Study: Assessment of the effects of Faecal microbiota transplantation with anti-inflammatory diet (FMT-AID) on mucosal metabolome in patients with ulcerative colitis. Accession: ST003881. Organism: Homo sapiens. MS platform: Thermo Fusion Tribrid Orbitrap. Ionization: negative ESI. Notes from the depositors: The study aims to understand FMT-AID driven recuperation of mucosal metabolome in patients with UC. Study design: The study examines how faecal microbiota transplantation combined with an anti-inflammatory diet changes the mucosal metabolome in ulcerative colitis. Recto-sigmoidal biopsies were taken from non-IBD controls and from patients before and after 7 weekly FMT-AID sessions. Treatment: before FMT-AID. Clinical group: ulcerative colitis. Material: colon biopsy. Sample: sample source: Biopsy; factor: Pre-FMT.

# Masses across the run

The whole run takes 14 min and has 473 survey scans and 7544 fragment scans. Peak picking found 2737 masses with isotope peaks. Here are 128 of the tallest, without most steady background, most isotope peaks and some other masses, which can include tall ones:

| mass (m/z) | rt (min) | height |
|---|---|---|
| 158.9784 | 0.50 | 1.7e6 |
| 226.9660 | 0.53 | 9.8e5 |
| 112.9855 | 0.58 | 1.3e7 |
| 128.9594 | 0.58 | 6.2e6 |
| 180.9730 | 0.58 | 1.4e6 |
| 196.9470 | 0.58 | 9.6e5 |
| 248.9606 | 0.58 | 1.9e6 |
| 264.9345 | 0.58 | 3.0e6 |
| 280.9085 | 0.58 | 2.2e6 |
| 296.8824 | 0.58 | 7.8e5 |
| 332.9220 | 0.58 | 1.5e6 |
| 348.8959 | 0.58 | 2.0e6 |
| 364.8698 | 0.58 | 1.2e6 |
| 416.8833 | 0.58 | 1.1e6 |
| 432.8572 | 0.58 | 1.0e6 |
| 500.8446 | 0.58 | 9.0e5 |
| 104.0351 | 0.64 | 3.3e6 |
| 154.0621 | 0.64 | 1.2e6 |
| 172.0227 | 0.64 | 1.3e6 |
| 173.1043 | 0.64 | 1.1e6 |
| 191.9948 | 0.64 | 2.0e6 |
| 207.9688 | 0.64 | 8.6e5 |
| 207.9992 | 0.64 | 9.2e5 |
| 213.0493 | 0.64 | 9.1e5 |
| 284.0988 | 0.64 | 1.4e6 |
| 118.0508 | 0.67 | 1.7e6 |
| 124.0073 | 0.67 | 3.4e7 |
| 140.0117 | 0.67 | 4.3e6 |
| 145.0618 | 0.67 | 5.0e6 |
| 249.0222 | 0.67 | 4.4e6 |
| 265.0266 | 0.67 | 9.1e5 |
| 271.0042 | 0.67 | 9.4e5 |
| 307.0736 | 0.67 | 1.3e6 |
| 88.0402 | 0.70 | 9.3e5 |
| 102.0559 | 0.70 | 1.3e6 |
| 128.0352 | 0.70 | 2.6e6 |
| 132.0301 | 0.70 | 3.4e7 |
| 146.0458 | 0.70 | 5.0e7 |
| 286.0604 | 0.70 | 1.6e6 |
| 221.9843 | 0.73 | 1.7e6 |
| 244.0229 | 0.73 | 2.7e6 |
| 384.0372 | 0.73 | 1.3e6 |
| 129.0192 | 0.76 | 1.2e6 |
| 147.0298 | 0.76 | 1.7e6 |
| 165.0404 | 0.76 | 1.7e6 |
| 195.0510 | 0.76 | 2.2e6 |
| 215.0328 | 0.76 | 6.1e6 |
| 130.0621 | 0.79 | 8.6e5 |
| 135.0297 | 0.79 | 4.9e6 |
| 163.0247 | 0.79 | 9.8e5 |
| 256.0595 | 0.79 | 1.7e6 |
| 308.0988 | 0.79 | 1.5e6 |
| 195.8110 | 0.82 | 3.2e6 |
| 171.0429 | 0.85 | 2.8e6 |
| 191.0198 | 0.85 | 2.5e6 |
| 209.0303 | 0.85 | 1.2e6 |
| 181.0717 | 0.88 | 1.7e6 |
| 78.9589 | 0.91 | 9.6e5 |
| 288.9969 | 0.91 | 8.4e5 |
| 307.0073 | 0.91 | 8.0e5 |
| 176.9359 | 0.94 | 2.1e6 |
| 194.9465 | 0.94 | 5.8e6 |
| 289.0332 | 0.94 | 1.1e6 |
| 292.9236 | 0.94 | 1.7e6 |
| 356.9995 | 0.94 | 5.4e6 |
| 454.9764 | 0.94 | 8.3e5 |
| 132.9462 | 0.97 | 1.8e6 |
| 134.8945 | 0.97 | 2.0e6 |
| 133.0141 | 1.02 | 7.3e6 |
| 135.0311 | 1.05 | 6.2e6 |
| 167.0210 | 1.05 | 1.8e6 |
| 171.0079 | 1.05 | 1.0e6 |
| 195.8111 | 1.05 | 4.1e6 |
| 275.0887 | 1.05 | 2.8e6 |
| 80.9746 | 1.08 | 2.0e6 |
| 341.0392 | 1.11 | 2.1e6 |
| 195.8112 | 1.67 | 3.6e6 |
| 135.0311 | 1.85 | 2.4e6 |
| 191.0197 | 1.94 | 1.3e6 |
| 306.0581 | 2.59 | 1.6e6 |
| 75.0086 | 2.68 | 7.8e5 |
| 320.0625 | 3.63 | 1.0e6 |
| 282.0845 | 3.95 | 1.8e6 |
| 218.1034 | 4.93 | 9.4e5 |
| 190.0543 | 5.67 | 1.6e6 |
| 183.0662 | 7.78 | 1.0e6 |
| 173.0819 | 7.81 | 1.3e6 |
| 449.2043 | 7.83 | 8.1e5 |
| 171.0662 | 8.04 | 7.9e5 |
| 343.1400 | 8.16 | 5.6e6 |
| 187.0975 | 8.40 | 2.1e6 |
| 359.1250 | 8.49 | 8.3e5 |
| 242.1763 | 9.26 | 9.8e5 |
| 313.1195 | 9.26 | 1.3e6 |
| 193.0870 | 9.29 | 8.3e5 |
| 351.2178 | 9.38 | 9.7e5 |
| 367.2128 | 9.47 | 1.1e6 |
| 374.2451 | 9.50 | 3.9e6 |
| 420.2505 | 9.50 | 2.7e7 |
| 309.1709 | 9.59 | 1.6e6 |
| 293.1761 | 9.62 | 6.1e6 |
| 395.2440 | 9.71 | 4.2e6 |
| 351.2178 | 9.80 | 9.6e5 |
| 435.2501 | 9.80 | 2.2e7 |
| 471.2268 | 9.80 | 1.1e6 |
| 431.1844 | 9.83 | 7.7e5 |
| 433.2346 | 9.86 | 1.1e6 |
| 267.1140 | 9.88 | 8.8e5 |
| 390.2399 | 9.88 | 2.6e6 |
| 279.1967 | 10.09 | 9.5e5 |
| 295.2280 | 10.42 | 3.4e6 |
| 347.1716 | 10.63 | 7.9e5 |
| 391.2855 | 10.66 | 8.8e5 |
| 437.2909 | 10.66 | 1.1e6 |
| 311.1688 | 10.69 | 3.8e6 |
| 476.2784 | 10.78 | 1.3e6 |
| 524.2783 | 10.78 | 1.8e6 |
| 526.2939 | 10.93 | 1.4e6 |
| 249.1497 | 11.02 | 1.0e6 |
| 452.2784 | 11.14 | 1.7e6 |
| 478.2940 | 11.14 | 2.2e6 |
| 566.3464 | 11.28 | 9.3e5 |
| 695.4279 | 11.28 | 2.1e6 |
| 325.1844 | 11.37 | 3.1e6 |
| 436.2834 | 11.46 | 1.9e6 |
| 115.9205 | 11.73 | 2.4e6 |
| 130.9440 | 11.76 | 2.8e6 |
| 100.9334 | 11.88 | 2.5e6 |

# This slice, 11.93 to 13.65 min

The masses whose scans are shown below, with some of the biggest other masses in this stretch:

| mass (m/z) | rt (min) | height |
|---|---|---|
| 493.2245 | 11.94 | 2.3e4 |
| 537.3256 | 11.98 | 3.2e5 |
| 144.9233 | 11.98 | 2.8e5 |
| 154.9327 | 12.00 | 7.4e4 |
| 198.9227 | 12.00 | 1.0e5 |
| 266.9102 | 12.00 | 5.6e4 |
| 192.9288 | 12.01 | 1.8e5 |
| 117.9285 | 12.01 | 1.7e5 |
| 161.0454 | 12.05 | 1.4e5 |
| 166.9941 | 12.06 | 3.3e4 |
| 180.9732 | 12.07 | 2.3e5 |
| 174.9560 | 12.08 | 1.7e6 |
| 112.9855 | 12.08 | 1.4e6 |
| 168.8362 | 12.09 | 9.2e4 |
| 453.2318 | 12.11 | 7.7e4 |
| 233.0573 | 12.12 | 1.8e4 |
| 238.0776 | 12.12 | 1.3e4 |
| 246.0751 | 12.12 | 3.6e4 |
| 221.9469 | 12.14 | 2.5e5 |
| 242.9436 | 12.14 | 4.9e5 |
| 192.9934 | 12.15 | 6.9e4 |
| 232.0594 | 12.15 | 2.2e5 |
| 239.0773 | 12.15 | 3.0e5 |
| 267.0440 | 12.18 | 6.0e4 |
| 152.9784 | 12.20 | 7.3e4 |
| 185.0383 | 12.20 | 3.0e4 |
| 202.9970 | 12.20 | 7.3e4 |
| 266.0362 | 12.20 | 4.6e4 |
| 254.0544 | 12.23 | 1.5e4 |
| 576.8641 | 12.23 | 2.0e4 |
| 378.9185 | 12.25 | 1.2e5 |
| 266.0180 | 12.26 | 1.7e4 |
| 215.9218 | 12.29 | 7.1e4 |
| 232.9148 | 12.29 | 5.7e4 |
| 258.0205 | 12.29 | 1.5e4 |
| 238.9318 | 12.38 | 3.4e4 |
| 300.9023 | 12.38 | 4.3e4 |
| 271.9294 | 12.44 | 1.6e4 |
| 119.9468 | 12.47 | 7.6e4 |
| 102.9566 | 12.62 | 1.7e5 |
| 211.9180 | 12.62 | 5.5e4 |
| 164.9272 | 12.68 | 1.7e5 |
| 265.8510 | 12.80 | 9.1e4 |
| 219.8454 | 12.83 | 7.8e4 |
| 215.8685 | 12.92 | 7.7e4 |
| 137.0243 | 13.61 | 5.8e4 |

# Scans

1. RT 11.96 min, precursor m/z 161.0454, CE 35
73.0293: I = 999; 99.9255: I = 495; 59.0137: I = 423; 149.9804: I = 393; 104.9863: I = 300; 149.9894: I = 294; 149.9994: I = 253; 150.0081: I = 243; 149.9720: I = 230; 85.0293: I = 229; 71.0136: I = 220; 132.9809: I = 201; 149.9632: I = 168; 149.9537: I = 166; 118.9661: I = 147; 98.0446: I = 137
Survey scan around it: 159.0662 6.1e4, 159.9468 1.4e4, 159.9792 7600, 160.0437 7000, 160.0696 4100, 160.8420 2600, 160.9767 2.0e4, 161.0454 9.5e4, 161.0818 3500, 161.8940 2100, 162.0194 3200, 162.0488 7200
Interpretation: Best ion formula, uncertain: C6H9O5-. Some main peaks are unassigned, so the spectrum may be mixed.

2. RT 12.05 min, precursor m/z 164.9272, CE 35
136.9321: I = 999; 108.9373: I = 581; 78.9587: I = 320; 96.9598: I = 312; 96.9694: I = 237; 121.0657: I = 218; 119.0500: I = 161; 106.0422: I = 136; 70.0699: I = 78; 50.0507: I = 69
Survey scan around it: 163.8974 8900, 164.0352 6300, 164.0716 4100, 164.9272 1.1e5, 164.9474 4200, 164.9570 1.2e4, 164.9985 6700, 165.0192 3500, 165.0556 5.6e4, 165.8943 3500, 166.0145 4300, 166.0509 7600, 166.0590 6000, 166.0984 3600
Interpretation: Likely inorganic or metal-containing ion. Confidence 0.80.

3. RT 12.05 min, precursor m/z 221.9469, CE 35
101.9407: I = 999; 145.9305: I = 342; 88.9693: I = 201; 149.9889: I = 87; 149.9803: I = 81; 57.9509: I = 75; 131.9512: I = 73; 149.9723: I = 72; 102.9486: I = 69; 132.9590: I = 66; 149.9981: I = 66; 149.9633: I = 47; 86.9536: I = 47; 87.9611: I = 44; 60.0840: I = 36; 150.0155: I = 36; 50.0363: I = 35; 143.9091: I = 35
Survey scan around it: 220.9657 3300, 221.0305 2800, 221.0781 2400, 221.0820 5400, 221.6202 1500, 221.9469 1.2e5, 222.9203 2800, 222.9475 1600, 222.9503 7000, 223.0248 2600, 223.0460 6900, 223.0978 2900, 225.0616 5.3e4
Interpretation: Likely inorganic or metal-containing ion. Confidence 0.80.

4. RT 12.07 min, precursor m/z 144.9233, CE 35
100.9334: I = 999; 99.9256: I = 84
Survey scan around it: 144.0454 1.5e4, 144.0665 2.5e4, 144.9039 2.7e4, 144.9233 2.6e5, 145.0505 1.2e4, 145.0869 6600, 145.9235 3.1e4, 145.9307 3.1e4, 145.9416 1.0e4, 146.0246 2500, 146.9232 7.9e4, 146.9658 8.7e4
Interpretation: Likely inorganic or metal-containing ion. Confidence 0.80.

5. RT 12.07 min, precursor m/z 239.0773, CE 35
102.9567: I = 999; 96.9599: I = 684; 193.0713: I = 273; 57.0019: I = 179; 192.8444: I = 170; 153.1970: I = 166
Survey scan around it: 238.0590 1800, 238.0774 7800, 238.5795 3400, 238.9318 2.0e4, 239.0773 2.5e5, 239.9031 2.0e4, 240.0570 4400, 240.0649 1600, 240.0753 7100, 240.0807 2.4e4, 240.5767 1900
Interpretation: Ion formula C8H15O8-; adduct and structure open. Some main peaks are unassigned, so the spectrum may be mixed.

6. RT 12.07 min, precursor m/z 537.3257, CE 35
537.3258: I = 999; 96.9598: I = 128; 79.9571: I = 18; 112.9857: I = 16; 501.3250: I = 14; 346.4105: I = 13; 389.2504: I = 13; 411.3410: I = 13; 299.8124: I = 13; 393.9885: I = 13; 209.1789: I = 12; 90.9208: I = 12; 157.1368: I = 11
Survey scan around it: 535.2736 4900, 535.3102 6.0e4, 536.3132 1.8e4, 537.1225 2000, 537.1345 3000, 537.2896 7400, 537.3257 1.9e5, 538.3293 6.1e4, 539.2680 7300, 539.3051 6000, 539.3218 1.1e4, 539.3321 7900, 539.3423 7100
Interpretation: Best ion formula, uncertain: C30H49O6S-. Confidence 0.61.
Ranked candidates for C30H50O6S [M-H]-: CC(C)=CC(O)CC(C)C1CCC2(C)C3CCC4C(C)(CO)C(OS(=O)(=O)O)CCC45CC35CCC12C: 16%; none of these: 84%
Assigned peaks: m/z 96.9598 HO4S-; m/z 389.2504 C24H37O2S-; m/z 537.3258 C30H49O6S- precursor

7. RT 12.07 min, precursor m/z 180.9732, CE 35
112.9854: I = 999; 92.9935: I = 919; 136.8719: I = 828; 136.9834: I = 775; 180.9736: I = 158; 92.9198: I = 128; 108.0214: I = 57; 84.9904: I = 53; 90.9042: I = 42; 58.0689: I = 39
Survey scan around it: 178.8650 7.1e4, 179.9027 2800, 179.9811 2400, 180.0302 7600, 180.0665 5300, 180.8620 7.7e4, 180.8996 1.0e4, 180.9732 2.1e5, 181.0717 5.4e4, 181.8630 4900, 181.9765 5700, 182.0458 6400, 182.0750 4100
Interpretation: Tentatively Trifluoroacetic acid, O=C(O)C(F)(F)F (C2HF3O2, [M-H+HCOONa]-). This ion alone may not settle the call. Confidence 0.65.
Assigned peaks: m/z 84.9904 CF3O-; m/z 112.9854 C2F3O2-; m/z 136.9834 C2HF3NaO2-; m/z 180.9736 C3HF3NaO4- precursor

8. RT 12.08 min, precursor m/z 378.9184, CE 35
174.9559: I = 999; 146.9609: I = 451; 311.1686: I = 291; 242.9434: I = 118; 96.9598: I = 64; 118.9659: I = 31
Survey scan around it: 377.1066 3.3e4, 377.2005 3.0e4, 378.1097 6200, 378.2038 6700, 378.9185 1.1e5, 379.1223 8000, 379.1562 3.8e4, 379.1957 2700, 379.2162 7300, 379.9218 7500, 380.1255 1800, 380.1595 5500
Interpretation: Likely inorganic or metal-containing ion. Confidence 0.80.

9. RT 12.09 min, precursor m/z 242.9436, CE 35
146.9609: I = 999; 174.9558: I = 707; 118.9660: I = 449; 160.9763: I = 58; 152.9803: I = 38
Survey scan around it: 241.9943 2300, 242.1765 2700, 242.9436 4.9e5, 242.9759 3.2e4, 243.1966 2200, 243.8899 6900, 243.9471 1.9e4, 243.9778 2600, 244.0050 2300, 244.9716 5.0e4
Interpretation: Likely inorganic or metal-containing ion. Confidence 0.80.

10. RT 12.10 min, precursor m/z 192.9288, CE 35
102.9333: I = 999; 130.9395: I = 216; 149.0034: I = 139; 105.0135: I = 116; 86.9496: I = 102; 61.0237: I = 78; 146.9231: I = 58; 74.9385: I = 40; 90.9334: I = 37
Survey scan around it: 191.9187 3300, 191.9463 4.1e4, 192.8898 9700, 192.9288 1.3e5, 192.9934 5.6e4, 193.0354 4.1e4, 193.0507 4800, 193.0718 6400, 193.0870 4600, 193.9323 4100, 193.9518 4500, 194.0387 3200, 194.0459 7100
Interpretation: Likely inorganic or metal-containing ion. Confidence 0.80.

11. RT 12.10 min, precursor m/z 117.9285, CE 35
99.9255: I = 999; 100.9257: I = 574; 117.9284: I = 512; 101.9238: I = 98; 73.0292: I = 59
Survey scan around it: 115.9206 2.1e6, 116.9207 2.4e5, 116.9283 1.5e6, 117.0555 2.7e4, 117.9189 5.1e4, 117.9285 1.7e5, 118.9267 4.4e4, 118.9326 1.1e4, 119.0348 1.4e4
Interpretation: Likely inorganic or metal-containing ion. Confidence 0.80.

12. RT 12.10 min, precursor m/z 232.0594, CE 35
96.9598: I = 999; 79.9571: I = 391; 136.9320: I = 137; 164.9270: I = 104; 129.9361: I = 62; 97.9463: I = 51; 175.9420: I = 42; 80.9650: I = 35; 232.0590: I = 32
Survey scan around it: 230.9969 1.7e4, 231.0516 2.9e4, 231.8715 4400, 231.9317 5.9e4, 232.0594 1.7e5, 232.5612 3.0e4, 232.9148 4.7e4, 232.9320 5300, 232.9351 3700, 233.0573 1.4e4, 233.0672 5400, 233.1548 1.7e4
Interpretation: Likely multiply charged ion. This ion alone may not settle the call. Confidence 0.90.

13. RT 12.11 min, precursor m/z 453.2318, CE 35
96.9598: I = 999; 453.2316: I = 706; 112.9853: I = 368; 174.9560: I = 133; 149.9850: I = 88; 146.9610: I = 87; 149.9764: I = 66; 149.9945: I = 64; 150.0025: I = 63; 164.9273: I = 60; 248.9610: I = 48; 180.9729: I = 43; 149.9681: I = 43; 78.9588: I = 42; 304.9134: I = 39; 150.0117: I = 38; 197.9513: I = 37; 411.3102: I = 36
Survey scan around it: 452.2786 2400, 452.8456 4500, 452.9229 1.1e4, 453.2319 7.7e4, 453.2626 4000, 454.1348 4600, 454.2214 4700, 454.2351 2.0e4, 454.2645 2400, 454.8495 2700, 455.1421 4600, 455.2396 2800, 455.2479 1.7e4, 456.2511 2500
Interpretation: C24H37O6S-; most likely C24H38O6S as [M-H]-. No structure assigned. Confidence 0.73. Class: Steroids and steroid derivatives. This scan alone may not settle the call.
Ranked candidates for C24H38O6S [M-H]-: CC(CCC(=O)O)C1CCC2C3CC=C4CC(OS(=O)(=O)O)CCC4(C)C3CCC12C: 18%; CC(CCC(=O)O)C1CCC2C3C4CC5CC(CCC5(C)C3CCC12C)OS(=O)(=O)O4: 8%; CC(=O)CC(C)C1CCC2C3CC(O)C4CC(OS(=O)(=O)O)CCC4(C)C3=CCC12C: 6%; none of these: 68%
Assigned peaks: m/z 96.9598 HO4S-; m/z 453.2316 C24H37O6S- precursor

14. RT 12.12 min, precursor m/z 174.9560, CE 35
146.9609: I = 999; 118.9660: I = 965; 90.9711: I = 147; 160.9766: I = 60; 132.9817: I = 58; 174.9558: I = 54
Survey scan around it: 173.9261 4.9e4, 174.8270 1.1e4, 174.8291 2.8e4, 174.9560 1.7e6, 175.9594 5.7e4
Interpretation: Reads as calcium adduct ion (CaC3H3O6-). Confidence 0.89.

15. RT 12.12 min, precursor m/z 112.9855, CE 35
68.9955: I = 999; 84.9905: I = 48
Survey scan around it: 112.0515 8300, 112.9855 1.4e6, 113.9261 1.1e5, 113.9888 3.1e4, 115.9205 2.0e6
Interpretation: Likely Trifluoroacetic acid, O=C(O)C(F)(F)F (C2HF3O2, [M-H]-). Confidence 0.81. Class: Carboxylic acids and derivatives.
Ranked candidates for C2HF3O2 [M-H]-: Trifluoroacetic acid, O=C(O)C(F)(F)F: 81%; none of these: 19%
Assigned peaks: m/z 68.9955 CF3-; m/z 84.9905 CF3O-

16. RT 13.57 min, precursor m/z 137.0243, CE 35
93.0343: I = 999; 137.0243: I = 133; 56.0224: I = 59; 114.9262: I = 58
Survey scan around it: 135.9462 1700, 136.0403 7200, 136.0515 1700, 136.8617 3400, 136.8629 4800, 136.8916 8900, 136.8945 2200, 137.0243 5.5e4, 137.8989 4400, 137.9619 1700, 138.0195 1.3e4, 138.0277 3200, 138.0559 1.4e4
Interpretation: C7H5O3-; most likely C7H6O3 as [M-H]-. No structure assigned. Confidence 0.85.
Ranked candidates for C7H6O3 [M-H]-: Salicylic acid, O=C(O)c1ccccc1O: 36%; 4-Hydroxybenzoic acid, O=C(O)c1ccc(O)cc1: 3%; none of these: 61%
Assigned peaks: m/z 93.0343 C6H5O-; m/z 137.0243 C7H5O3- precursor

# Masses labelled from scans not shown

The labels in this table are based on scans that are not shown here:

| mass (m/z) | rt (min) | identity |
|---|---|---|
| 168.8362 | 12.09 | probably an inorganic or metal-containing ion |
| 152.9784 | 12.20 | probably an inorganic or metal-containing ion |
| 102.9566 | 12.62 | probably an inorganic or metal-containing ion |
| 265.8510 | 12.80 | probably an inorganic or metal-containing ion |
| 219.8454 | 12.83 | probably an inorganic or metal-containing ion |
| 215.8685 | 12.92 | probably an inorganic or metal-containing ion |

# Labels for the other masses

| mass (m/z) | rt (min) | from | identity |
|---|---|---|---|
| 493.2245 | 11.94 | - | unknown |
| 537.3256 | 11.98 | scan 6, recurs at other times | tentatively C30H49O6S- (perhaps background, or a peak's tail) |
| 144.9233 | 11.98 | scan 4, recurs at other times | probably an inorganic or metal-containing ion (perhaps background, or a peak's tail) |
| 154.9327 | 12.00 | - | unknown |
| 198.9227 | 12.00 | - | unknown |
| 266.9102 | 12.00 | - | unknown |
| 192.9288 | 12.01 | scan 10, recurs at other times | probably an inorganic or metal-containing ion (perhaps background, or a peak's tail) |
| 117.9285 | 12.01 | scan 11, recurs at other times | probably an inorganic or metal-containing ion (perhaps background, or a peak's tail) |
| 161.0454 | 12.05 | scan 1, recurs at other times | tentatively C6H9O5- (the spectrum may be mixed) (perhaps background, or a peak's tail) |
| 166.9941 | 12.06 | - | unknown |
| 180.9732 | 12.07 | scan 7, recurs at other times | tentatively Trifluoroacetic acid, C2HF3O2 [M-H+HCOONa]-, usually a lab contaminant (perhaps background, or a peak's tail) |
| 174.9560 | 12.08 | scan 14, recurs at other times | probably a calcium adduct ion (perhaps background, or a peak's tail) |
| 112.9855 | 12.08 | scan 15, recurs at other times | likely Trifluoroacetic acid, C2HF3O2 [M-H]-, usually a lab contaminant (perhaps background, or a peak's tail) |
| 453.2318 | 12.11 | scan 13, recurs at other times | probably C24H38O6S [M-H]- (perhaps background, or a peak's tail) |
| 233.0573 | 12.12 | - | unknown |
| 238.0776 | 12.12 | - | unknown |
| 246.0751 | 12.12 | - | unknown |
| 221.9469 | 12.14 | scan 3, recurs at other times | probably an inorganic or metal-containing ion (perhaps background, or a peak's tail) |
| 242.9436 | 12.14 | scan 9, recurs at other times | probably an inorganic or metal-containing ion (perhaps background, or a peak's tail) |
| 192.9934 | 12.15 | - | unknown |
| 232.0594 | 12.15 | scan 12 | probably a multiply charged ion |
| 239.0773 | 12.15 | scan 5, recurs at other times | probably C8H15O8- (the spectrum may be mixed) (perhaps background, or a peak's tail) |
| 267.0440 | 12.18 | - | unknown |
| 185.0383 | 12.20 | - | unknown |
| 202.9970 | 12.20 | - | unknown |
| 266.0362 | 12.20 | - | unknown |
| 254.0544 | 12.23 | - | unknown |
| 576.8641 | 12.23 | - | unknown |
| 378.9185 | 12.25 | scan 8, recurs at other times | probably an inorganic or metal-containing ion (perhaps background, or a peak's tail) |
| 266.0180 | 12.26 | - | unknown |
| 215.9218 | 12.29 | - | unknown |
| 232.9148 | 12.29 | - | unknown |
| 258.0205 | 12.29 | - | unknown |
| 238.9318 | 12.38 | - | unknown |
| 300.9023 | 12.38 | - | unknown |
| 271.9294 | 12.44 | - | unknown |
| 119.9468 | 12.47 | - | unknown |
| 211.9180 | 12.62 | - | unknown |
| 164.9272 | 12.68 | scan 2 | probably an inorganic or metal-containing ion |
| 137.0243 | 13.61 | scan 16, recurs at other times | probably C7H6O3 [M-H]- (perhaps background, or a peak's tail) |